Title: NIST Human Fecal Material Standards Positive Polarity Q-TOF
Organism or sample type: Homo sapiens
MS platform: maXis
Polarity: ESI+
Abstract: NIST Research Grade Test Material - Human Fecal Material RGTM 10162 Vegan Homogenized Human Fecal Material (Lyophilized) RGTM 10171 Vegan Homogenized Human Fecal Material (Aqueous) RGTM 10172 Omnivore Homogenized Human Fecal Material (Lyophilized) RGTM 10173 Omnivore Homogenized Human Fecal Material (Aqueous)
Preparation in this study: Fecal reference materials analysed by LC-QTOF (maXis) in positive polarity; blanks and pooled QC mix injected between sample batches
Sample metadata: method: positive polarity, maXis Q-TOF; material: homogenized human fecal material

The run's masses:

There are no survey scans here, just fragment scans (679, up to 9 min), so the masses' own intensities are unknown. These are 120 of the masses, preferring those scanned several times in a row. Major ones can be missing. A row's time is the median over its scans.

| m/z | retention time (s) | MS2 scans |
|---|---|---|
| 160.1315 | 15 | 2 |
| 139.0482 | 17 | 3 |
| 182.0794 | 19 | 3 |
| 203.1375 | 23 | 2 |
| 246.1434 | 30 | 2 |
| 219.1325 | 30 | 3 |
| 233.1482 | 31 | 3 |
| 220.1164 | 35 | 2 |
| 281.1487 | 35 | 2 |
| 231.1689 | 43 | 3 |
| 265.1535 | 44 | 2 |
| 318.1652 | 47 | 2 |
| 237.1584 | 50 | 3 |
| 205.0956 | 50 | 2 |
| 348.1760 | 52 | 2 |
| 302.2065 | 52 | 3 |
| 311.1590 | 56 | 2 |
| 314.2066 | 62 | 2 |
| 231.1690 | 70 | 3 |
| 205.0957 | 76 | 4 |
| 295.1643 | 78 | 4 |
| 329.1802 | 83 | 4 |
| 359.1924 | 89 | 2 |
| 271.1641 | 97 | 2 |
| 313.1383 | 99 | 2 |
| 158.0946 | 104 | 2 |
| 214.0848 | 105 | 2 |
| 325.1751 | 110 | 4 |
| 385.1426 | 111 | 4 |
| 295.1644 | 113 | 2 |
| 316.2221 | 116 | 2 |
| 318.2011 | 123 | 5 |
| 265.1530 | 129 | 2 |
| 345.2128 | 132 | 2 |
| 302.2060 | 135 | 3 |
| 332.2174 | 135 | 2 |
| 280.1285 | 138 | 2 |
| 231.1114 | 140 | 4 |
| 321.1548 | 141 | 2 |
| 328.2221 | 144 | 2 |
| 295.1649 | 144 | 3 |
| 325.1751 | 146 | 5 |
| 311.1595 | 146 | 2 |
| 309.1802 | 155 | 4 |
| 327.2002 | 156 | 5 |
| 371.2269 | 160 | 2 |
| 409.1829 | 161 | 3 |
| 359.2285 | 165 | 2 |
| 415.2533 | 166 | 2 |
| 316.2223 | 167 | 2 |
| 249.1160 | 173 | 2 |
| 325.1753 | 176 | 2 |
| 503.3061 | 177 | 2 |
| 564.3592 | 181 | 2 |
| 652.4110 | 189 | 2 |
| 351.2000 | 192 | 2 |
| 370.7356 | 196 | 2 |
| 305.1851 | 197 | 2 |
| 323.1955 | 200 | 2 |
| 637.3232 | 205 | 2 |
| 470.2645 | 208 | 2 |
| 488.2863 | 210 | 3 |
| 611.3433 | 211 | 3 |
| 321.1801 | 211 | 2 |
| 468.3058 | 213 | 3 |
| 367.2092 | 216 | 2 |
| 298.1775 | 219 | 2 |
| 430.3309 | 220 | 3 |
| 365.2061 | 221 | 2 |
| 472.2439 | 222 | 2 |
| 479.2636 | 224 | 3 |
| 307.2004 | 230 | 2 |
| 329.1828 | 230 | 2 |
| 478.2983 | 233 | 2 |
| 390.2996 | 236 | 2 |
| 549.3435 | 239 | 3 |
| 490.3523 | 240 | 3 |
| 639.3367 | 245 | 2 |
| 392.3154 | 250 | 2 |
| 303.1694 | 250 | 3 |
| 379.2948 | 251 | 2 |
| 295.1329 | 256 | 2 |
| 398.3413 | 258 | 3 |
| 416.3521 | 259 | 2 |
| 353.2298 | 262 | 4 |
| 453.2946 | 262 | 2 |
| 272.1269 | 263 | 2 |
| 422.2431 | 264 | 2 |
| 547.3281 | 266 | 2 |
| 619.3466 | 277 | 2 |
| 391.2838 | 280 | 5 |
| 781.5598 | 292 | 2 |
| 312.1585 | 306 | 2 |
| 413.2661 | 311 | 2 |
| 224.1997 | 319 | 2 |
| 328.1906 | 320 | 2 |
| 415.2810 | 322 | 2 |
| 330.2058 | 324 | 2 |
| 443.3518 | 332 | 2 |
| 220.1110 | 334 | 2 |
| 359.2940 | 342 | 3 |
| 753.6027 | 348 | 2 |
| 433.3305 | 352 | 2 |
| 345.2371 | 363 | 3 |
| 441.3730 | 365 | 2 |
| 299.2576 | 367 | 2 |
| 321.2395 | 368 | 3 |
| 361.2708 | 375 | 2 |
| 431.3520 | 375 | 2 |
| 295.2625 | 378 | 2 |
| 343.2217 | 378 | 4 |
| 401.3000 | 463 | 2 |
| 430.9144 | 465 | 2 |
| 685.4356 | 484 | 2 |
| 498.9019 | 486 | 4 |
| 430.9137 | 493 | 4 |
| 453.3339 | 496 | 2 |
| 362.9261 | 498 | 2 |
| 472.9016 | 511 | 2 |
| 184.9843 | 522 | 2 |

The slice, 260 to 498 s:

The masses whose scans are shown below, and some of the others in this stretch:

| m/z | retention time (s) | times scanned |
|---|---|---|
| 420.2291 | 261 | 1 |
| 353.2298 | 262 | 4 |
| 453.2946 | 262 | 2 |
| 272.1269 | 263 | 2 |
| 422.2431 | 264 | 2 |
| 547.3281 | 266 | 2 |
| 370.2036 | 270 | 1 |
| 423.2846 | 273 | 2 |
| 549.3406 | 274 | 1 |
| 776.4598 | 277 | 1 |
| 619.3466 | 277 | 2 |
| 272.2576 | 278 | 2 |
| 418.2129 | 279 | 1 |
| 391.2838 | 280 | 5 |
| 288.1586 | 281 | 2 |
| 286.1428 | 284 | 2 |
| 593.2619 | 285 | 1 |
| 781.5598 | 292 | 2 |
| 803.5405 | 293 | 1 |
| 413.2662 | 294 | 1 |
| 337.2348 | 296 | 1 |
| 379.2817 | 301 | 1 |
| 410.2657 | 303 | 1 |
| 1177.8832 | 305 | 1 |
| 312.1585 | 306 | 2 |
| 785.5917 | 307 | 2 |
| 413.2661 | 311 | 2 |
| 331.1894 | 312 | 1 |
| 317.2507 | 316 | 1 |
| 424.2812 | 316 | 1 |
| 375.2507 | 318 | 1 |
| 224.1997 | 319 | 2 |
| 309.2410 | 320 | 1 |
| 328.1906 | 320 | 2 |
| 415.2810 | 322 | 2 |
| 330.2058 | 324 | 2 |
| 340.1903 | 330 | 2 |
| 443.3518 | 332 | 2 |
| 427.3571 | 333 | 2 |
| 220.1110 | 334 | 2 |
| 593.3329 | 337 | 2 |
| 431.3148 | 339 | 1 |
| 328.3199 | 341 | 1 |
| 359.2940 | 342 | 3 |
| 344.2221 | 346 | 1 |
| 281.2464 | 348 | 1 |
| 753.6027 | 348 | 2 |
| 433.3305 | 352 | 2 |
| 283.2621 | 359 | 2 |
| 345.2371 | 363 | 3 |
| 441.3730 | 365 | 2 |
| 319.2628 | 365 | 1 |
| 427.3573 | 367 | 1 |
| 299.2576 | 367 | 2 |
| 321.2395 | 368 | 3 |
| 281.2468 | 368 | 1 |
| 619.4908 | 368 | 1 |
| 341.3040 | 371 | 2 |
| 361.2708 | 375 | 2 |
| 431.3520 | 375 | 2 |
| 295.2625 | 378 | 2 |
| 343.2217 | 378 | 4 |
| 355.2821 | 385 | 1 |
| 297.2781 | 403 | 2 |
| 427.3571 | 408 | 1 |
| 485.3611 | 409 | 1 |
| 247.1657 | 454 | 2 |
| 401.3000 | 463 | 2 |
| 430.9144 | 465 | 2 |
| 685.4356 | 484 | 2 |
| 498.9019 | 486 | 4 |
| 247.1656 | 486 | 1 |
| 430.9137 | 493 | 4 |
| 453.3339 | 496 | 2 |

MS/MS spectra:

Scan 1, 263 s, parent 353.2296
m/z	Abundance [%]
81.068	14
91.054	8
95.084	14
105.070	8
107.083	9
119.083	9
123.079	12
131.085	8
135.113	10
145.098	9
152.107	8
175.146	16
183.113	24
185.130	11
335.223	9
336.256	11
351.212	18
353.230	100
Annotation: Tentative composition C20H33O5+.
Peak formulas, by exact mass: 353.230 = C20H33O5+ precursor | 185.130 = C14H17+ | 183.113 = C14H15+ | 175.146 = C13H19+ (C7H14O5 lost) | 131.085 = C10H11+ | 123.079 = C8H11O+ | 119.083 = C9H11+ | 105.070 = C8H9+ | 95.084 = C7H11+ | 91.054 = C7H7+ | 81.068 = C6H9+

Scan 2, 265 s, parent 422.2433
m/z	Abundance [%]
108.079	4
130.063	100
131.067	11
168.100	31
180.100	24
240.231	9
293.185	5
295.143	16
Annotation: C25H32N3O3+; most likely C25H31N3O3 as [M+H]+. No structure assigned.
Peak formulas, by exact mass: 180.100 = C10H14NO2+ | 168.100 = C9H14NO2+ | 130.063 = C9H8N+ | 108.079 = C7H10N+

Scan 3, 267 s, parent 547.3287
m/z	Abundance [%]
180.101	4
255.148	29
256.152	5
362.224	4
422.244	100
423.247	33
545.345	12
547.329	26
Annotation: C32H43N4O4+; most likely C32H42N4O4 as [M+H]+. No structure assigned. Likely class: Tetrapyrroles and derivatives.
Peak formulas, by exact mass: 422.244 = C30H32NO+ | 255.148 = C16H19N2O+ | 180.101 = C10H14NO2+

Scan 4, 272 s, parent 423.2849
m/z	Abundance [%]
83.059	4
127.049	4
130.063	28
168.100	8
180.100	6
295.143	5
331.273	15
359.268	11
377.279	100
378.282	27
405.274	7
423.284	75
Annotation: C23H39N2O5+; most likely C23H38N2O5 as [M+H]+. No structure assigned.
Peak formulas, by exact mass: 423.284 = C23H39N2O5+ precursor | 377.279 = C22H37N2O3+ (CH2O2 lost) | 359.268 = C22H35N2O2+ (CH2O2 + H2O lost) | 331.273 = C21H35N2O+ (C2H4O4 lost) | 180.100 = C10H14NO2+ | 168.100 = C9H14NO2+ | 130.063 = C9H8N+ | 127.049 = C5H7N2O2+ | 83.059 = C4H7N2+

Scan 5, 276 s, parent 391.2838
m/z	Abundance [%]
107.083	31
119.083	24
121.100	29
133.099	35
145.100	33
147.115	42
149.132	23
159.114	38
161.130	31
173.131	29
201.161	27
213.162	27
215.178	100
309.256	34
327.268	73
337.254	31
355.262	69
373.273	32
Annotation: C24H39O4+; most likely C24H38O4 as [M+H]+. No structure assigned. Likely class: Steroids and steroid derivatives.
Peak formulas, by exact mass: 355.262 = C24H35O2+ (2 H2O lost) | 309.256 = C23H33+ | 215.178 = C16H23+ (C8H16O4 lost) | 213.162 = C16H21+ (C8H18O4 lost) | 201.161 = C15H21+ (C9H18O4 lost) | 173.131 = C13H17+ | 161.130 = C12H17+ | 159.114 = C12H15+ | 149.132 = C11H17+ | 147.115 = C11H15+ | 145.100 = C11H13+ | 133.099 = C10H13+ | 121.100 = C9H13+ | 119.083 = C9H11+ | 107.083 = C8H11+

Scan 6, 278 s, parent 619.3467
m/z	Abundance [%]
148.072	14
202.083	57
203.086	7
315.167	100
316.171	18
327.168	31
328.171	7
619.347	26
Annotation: Likely Stercobilinogen, CCC1C(=O)NC(Cc2[nH]c(Cc3[nH]c(CC4NC(=O)C(C)C4CC)c(C)c3CCC(=O)O)c(CCC(=O)O)c2C)C1C (C33H48N4O6, [M+Na]+).
Peak formulas, by exact mass: 619.347 = C33H48N4NaO6+ precursor | 148.072 = C7H11NNaO+
Chance of each structure for C33H48N4O6 [M+Na]+: 0.77 Stercobilinogen, CCC1C(=O)NC(Cc2[nH]c(Cc3[nH]c(CC4NC(=O)C(C)C4CC)c(C)c3CCC(=O)O)c(CCC(=O)O)c2C)C1C | 0.23 something else

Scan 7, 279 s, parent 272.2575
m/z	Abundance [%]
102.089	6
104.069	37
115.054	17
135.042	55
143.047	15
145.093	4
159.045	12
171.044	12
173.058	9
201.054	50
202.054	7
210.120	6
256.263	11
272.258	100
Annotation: Fragments with one fitting formula: 104.069 C4H10NO2+. No confident formula. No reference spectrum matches.

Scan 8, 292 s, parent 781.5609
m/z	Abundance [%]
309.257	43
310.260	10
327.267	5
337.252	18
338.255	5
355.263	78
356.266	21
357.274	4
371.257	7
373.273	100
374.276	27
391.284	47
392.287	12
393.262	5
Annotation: Composition C48H77O8+; not identified further.

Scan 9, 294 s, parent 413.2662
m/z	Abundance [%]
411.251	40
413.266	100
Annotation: Tentative composition C26H37O4+. A better scan would help confirm this.

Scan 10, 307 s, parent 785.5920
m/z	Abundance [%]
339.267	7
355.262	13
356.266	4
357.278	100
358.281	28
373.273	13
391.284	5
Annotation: Composition C48H81O8+; not identified further.

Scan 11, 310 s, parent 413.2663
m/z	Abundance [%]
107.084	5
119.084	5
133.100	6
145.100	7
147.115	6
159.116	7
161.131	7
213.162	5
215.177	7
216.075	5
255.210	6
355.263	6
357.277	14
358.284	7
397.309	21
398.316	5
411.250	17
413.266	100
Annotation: Fragments with one fitting formula: 161.131 C12H17+, 159.116 C12H15+, 147.115 C11H15+, 145.100 C11H13+, 133.100 C10H13+, 119.084 C9H11+, 107.084 C8H11+. No confident formula. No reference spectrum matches.

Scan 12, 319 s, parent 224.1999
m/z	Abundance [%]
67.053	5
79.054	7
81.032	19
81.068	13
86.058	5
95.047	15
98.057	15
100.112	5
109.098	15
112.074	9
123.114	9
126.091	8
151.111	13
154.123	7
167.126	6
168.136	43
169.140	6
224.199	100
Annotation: Probably FA 10:2 amide of isobutylamine, C14H25NO, as [M+H]+.
Peak formulas, by exact mass: 224.199 = C14H26NO+ precursor | 168.136 = C10H18NO+ (C4H8 lost) | 151.111 = C10H15O+ (C4H11N lost) | 126.091 = C7H12NO+ (C7H14 lost) | 123.114 = C9H15+ (C5H11NO lost) | 112.074 = C6H10NO+ (C8H16 lost) | 100.112 = C6H14N+ (C8H12O lost) | 95.047 = C6H7O+ (C8H19N lost) | 81.068 = C6H9+ (C8H17NO lost) | 81.032 = C5H5O+ (C9H21N lost) | 79.054 = C6H7+ (C8H19NO lost) | 67.053 = C5H7+ (C9H19NO lost)

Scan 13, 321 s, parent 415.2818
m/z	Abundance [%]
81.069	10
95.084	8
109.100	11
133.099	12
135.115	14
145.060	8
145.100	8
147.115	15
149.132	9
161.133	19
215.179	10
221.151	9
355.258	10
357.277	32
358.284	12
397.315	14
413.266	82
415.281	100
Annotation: Composition C24H40NaO4+; not identified further. Likely class: Steroids and steroid derivatives.
Peak formulas, by exact mass: 415.281 = C24H40NaO4+ precursor | 357.277 = C24H37O2+ | 355.258 = C22H36NaO2+ (C2H4O2 lost) | 221.151 = C14H21O2+ (C10H19NaO2 lost) | 215.179 = C16H23+ | 149.132 = C11H17+ | 147.115 = C11H15+ | 145.100 = C11H13+ | 145.060 = C8H10NaO+ | 135.115 = C10H15+ | 133.099 = C10H13+ | 109.100 = C8H13+ | 95.084 = C7H11+ | 81.069 = C6H9+

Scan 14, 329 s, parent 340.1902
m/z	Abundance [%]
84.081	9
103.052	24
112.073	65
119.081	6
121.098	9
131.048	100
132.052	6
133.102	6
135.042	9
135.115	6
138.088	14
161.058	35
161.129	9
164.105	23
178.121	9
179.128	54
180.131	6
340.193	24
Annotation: Composition C21H26NO3+; not identified further. Likely class: Benzodioxoles.
Peak formulas, by exact mass: 178.121 = C11H16NO+ (C10H10O2 lost) | 164.105 = C10H14NO+ (C11H12O2 lost) | 161.058 = C10H9O2+ (C11H17NO lost) | 135.115 = C10H15+ | 135.042 = C8H7O2+ | 131.048 = C9H7O+ | 112.073 = C6H10NO+ | 103.052 = C8H7+ | 84.081 = C5H10N+

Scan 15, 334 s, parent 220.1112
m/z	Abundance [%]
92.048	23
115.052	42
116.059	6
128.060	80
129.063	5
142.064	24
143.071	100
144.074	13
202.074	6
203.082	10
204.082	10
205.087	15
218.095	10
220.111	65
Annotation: Likely N-phenyl-2H-naphthalen-1-imine, C1=Cc2ccccc2C(=Nc2ccccc2)C1 (C16H13N, [M+H]+). Likely class: Naphthalenes.
Peak formulas, by exact mass: 220.111 = C16H14N+ precursor | 203.082 = C16H11+ (NH3 lost) | 142.064 = C10H8N+ (*N=C1CC=Cc2ccccc21) | 115.052 = C9H7+ (C7H7N lost) | 92.048 = C6H6N+ (C10H8 lost)
Chance of each structure for C16H13N [M+H]+: 0.71 N-phenyl-2H-naphthalen-1-imine, C1=Cc2ccccc2C(=Nc2ccccc2)C1 | 0.06 N-phenyl-1H-naphthalen-2-imine, C1=Cc2ccccc2CC1=Nc1ccccc1 | 0.23 something else

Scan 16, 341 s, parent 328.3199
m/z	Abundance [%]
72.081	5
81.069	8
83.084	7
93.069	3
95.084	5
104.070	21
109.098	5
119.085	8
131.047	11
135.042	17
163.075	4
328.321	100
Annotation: Composition C20H42NO2+; not identified further.
Peak formulas, by exact mass: 328.321 = C20H42NO2+ precursor | 119.085 = C9H11+ | 104.070 = C4H10NO2+ | 95.084 = C7H11+ | 93.069 = C7H9+ | 83.084 = C6H11+ | 81.069 = C6H9+ | 72.081 = C4H10N+

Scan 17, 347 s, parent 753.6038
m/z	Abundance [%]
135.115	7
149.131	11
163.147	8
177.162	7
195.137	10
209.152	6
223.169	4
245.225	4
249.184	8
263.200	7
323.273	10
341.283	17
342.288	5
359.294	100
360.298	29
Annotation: Composition C48H81O6+; not identified further.

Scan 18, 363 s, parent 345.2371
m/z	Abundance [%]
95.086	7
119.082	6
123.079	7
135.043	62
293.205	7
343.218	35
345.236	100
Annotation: Tentative composition C20H34NaO3+. Another ion of the same compound would help confirm this.
Peak formulas, by exact mass: 345.236 = C20H34NaO3+ precursor | 135.043 = C8H7O2+ | 123.079 = C8H11O+ | 95.086 = C7H11+

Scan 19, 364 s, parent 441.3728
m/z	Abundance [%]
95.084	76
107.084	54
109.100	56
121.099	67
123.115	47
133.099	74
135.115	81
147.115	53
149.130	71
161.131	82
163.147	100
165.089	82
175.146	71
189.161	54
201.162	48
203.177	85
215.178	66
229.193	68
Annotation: Neutral formula C30H48O2 ([M+H]+); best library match Soyaspongenol C, SMILES CC1(C)C=CC2(C)CCC3(C)C(=CCC4C5(C)CCC(O)C(C)(CO)C5CCC43C)C2C1. A positional isomer or stereoisomer could give the same spectrum. Class: Lipids and lipid-like molecules / Prenol lipids.
Peak formulas, by exact mass: 229.193 = C17H25+ | 215.178 = C16H23+ | 203.177 = C15H23+ | 201.162 = C15H21+ | 189.161 = C14H21+ | 175.146 = C13H19+ | 163.147 = C12H19+ | 161.131 = C12H17+ | 149.130 = C11H17+ | 147.115 = C11H15+ | 135.115 = C10H15+ | 133.099 = C10H13+ | 123.115 = C9H15+ | 121.099 = C9H13+ | 109.100 = C8H13+ | 107.084 = C8H11+ | 95.084 = C7H11+

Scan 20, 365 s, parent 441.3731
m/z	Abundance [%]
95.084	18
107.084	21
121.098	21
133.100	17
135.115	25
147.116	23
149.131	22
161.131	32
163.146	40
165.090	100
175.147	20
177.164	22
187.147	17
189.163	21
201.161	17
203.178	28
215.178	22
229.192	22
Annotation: Likely Soyaspongenol C, CC1(C)C=CC2(C)CCC3(C)C(=CCC4C5(C)CCC(O)C(C)(CO)C5CCC43C)C2C1 (C30H48O2, [M+H]+). Likely class: Prenol lipids.
Peak formulas, by exact mass: 229.192 = C17H25+ | 215.178 = C16H23+ | 203.178 = C15H23+ | 201.161 = C15H21+ | 189.163 = C14H21+ | 187.147 = C14H19+ | 175.147 = C13H19+ | 165.090 = C10H13O2+ | 163.146 = C12H19+ | 161.131 = C12H17+ | 149.131 = C11H17+ | 147.116 = C11H15+ | 135.115 = C10H15+ | 133.100 = C10H13+ | 107.084 = C8H11+ | 95.084 = C7H11+
Chance of each structure for C30H48O2 [M+H]+: 0.76 Soyaspongenol C, CC1(C)C=CC2(C)CCC3(C)C(=CCC4C5(C)CCC(O)C(C)(CO)C5CCC43C)C2C1 | 0.05 allobetulone, CC1(C)CCC23CCC4(C)C(CCC5C6(C)CCC(=O)C(C)(C)C6CCC54C)C2C1OC3 | 0.04 betulone, C=C(C)C1CCC2(CO)CCC3(C)C(CCC4C5(C)CCC(=O)C(C)(C)C5CCC43C)C12 | 0.15 something else

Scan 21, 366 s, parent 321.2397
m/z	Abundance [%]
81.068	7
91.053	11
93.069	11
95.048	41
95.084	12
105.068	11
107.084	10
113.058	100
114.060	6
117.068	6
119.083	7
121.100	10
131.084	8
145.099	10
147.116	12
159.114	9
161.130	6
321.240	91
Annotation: Composition C18H34NaO3+; not identified further. Likely class: Fatty Acyls. Another ion of the same compound would help confirm this.
Peak formulas, by exact mass: 321.240 = C18H34NaO3+ precursor | 161.130 = C12H17+ | 159.114 = C12H15+ | 147.116 = C11H15+ | 145.099 = C11H13+ | 131.084 = C10H11+ | 121.100 = C9H13+ | 117.068 = C9H9+ | 113.058 = C6H9O2+ | 107.084 = C8H11+ | 95.084 = C7H11+ | 95.048 = C6H7O+ | 93.069 = C7H9+ | 91.053 = C7H7+ | 81.068 = C6H9+

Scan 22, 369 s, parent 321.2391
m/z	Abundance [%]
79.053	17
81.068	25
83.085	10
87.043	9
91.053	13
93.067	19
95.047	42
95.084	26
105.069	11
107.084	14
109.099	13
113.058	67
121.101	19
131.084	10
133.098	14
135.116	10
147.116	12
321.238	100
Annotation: [M+Na]+ of C18H34O3; best candidate, uncertain: 10-Oxooctadecanoic acid, CCCCCCCCC(=O)CCCCCCCCC(=O)O. Likely class: Fatty Acyls. Another ion of the same compound would help confirm this.
Peak formulas, by exact mass: 321.238 = C18H34NaO3+ precursor | 147.116 = C11H15+ | 135.116 = C10H15+ | 131.084 = C10H11+ | 121.101 = C9H13+ | 113.058 = C6H9O2+ | 109.099 = C8H13+ | 107.084 = C8H11+ | 105.069 = C8H9+ | 95.084 = C7H11+ | 95.047 = C6H7O+ | 91.053 = C7H7+ | 87.043 = C4H7O2+ | 83.085 = C6H11+ | 81.068 = C6H9+ | 79.053 = C6H7+

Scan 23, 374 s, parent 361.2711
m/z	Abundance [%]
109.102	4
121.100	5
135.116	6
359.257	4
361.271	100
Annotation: Tentative composition C23H37O3+.
Peak formulas, by exact mass: 361.271 = C23H37O3+ precursor | 135.116 = C10H15+ | 121.100 = C9H13+

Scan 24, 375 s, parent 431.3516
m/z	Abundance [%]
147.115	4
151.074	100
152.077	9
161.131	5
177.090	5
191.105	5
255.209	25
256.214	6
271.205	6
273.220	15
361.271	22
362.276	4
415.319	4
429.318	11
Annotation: Tentative composition C28H47O3+.
Peak formulas, by exact mass: 415.319 = C27H43O3+ (CH4 lost) | 361.271 = C23H37O3+ (C5H10 lost) | 273.220 = C19H29O+ (C9H18O2 lost) | 271.205 = C19H27O+ (C9H20O2 lost) | 255.209 = C19H27+ (C9H20O3 lost) | 191.105 = C12H15O2+ | 177.090 = C11H13O2+ | 161.131 = C12H17+ | 151.074 = C9H11O2+ | 147.115 = C11H15+

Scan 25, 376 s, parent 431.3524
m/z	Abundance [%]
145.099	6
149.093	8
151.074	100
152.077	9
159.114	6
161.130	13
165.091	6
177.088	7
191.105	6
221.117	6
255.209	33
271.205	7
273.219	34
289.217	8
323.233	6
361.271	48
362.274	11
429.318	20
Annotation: Tentative composition C28H47O3+.
Peak formulas, by exact mass: 361.271 = C23H37O3+ (C5H10 lost) | 273.219 = C19H29O+ (C9H18O2 lost) | 255.209 = C19H27+ (C9H20O3 lost) | 221.117 = C13H17O3+ | 191.105 = C12H15O2+ | 177.088 = C11H13O2+ | 161.130 = C12H17+ | 159.114 = C12H15+ | 151.074 = C9H11O2+ | 149.093 = C10H13O+ | 145.099 = C11H13+
Chance of each structure for C28H46O3 [M+H]+: 0.08 Cc1c(O)cc2c(c1C)OC(C)(CCCC(C)CCCC(C)CCCC(C)C)CC2=O | 0.07 Cc1c(O)cc2c(c1C)OC(C)(CCCC(C)CCCC(C)CCC1OC1(C)C)CC2 (in silico) | 0.85 something else

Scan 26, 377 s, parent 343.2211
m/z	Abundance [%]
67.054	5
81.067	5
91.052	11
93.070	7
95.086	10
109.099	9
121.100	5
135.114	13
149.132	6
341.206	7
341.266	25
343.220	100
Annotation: Tentative composition C20H32NaO3+. Another ion of the same compound would help confirm this.
Peak formulas, by exact mass: 343.220 = C20H32NaO3+ precursor | 149.132 = C11H17+ (C9H15NaO3 lost) | 121.100 = C9H13+ | 95.086 = C7H11+ | 93.070 = C7H9+ | 67.054 = C5H7+

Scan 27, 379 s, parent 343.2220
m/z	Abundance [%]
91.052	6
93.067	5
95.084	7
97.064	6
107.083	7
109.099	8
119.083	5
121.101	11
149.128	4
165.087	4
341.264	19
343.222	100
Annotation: Tentative composition C20H32NaO3+. Another ion of the same compound would help confirm this.
Peak formulas, by exact mass: 343.222 = C20H32NaO3+ precursor | 165.087 = C8H14NaO2+ (C12H18O lost) | 121.101 = C9H13+ | 109.099 = C8H13+ | 97.064 = C6H9O+ | 95.084 = C7H11+ | 91.052 = C7H7+

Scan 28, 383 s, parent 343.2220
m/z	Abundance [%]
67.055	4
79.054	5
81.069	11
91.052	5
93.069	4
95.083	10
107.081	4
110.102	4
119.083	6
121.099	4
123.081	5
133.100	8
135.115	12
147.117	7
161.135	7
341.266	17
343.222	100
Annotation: Tentative composition C20H32NaO3+. Another ion of the same compound would help confirm this.
Peak formulas, by exact mass: 343.222 = C20H32NaO3+ precursor | 135.115 = C10H15+ | 133.100 = C10H13+ | 119.083 = C9H11+ | 93.069 = C7H9+ | 81.069 = C6H9+ | 79.054 = C6H7+ | 67.055 = C5H7+

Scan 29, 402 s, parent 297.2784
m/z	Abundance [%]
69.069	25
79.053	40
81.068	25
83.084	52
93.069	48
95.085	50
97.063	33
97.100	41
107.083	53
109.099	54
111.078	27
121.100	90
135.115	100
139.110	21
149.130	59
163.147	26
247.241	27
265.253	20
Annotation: Tentatively the lipid FA 18:1 methyl ester (C19H36O2, [M+H]+).
Peak formulas, by exact mass: 247.241 = C18H31+ | 163.147 = C12H19+ | 149.130 = C11H17+ | 139.110 = C9H15O+ (C10H22O lost) | 135.115 = C10H15+ | 121.100 = C9H13+ | 111.078 = C7H11O+ (C12H26O lost) | 109.099 = C8H13+ (C11H24O2 lost) | 107.083 = C8H11+ | 97.100 = C7H13+ | 97.063 = C6H9O+ | 95.085 = C7H11+ | 93.069 = C7H9+ | 83.084 = C6H11+ | 81.068 = C6H9+ | 79.053 = C6H7+ | 69.069 = C5H9+

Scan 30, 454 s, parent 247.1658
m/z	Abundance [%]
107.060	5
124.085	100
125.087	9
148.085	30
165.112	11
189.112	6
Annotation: Tentative composition C12H19N6+.
Peak formulas, by exact mass: 189.112 = C10H13N4+ (C2H6N2 lost) | 165.112 = C8H13N4+ (C4H6N2 lost) | 148.085 = C8H10N3+ (C4H9N3 lost) | 124.085 = C6H10N3+ (C6H9N3 lost) | 107.060 = C6H7N2+ (C6H12N4 lost)

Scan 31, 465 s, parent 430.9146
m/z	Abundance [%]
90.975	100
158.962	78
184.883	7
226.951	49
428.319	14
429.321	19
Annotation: Reads as salt cluster ion.

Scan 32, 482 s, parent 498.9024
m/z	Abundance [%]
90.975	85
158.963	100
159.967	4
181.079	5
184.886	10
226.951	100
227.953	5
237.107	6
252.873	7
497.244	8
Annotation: Reads as salt cluster ion.

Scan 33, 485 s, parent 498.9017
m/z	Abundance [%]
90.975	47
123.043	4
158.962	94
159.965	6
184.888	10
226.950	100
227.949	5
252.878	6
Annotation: Reads as salt cluster ion.

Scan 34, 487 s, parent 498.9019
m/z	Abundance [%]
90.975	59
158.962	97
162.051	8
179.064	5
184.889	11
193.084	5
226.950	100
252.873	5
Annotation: Reads as salt cluster ion.

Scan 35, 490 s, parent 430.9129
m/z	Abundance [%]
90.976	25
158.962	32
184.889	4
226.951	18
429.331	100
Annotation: Reads as salt cluster ion.

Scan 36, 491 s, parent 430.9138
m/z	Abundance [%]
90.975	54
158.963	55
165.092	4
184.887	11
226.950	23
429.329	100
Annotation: Reads as salt cluster ion.

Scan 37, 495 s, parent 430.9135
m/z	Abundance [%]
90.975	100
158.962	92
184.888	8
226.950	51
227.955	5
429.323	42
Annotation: Reads as salt cluster ion.

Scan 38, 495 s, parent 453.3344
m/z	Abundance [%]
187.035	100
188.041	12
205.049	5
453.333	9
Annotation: Tentative composition C28H46NaO3+.
Peak formulas, by exact mass: 453.333 = C28H46NaO3+ precursor | 187.035 = C9H8NaO3+
Chance of each structure for C28H46O3 [M+Na]+: 0.11 Cc1c(O)cc2c(c1C=O)OC(C)(CCCC(C)CCCC(C)CCCC(C)C)CC2 | 0.10 Cc1cc(O)c(C=O)c2c1OC(C)(CCCC(C)CCCC(C)CCCC(C)C)CC2 | 0.06 CC(=O)c1c(O)ccc2c1OC(C)(CCCC(C)CCCC(C)CCCC(C)C)CC2 | 0.04 CC(=O)c1cc2c(cc1O)OC(C)(CCCC(C)CCCC(C)CCCC(C)C)CC2 | 0.69 something else

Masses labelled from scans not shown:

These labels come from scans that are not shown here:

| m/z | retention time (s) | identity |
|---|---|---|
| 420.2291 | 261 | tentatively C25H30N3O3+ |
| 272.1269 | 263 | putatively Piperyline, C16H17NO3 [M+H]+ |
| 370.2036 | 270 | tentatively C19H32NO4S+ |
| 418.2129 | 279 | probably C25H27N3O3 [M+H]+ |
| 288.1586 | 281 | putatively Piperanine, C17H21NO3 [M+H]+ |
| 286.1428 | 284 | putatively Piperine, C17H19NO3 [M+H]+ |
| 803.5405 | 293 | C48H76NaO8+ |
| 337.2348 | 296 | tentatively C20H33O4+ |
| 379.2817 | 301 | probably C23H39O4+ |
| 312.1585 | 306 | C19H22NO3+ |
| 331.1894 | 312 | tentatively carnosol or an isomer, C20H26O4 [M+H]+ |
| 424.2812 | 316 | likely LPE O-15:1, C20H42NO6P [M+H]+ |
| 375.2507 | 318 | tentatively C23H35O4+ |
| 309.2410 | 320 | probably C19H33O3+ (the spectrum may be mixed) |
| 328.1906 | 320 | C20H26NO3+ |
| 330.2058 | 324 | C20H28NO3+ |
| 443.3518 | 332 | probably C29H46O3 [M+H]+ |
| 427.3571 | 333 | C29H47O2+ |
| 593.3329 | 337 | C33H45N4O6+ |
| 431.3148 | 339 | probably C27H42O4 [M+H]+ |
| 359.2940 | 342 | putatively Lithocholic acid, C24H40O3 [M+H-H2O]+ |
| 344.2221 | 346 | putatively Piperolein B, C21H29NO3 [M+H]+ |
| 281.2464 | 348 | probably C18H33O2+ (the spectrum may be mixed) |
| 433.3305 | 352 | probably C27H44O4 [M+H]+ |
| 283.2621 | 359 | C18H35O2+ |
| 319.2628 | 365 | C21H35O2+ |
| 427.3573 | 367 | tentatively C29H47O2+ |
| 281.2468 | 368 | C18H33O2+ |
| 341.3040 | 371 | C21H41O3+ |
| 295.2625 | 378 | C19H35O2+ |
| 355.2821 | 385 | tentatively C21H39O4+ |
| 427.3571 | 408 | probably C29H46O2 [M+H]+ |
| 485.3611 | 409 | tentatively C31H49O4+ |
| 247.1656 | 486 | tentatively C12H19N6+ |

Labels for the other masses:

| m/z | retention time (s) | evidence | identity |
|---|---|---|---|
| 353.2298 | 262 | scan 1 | tentatively C20H33O5+ |
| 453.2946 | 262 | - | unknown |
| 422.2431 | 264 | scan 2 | probably C25H31N3O3 [M+H]+ |
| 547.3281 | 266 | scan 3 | probably C32H42N4O4 [M+H]+ |
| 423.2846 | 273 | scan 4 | probably C23H38N2O5 [M+H]+ |
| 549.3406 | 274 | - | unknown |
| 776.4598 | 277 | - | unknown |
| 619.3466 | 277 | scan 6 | likely Stercobilinogen, C33H48N4O6 [M+Na]+ |
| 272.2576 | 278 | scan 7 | unknown |
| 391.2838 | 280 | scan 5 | probably C24H38O4 [M+H]+ |
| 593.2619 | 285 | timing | probably [2M+Na]+ of the molecule that gives 286.1428 (putatively Piperine) |
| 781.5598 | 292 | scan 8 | probably C48H77O8+ |
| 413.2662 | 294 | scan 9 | tentatively C26H37O4+ |
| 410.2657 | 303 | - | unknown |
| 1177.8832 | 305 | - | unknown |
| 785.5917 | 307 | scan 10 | probably C48H81O8+ |
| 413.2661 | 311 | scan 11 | unknown |
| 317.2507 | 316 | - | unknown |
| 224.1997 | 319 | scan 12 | likely FA 10:2 amide of isobutylamine, C14H25NO [M+H]+ |
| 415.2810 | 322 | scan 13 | C24H40NaO4+ |
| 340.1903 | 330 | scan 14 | C21H26NO3+ |
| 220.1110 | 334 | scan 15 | likely N-phenyl-2H-naphthalen-1-imine, C16H13N [M+H]+ |
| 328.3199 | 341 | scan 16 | C20H42NO2+ |
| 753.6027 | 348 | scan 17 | probably C48H81O6+ |
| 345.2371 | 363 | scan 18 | tentatively C20H34NaO3+ |
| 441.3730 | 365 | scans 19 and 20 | putatively Soyaspongenol C, C30H48O2 [M+H]+ |
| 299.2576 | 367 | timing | probably [M+H]+ of the molecule that gives 321.2395 (tentatively 10-Oxooctadecanoic acid) |
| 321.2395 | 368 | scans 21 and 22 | tentatively 10-Oxooctadecanoic acid, C18H34O3 [M+Na]+ |
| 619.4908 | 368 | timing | probably [2M+Na]+ of the molecule that gives 321.2395 (tentatively 10-Oxooctadecanoic acid) |
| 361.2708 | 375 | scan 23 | tentatively C23H37O3+ |
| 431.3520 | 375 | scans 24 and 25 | tentatively C28H47O3+ |
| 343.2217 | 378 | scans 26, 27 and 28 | tentatively C20H32NaO3+ |
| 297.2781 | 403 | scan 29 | tentatively FA 18:1 methyl ester, C19H36O2 [M+H]+ |
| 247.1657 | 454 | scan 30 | tentatively C12H19N6+ |
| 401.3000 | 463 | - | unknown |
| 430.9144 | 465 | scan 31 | probably a salt cluster ion |
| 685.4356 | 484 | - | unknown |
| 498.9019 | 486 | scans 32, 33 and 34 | probably a salt cluster ion |
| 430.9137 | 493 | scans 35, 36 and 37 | probably a salt cluster ion |
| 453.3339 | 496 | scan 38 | tentatively C28H46NaO3+ |

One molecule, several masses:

- At 284 s, 2 masses probably come from one molecule, putatively Piperine (C17H19NO3): 286.1428 [M+H]+ and 593.2619 [2M+Na]+.
- At 368 s, 3 masses probably come from one molecule, tentatively 10-Oxooctadecanoic acid (C18H34O3): 321.2395 [M+Na]+, 299.2576 [M+H]+ and 619.4908 [2M+Na]+.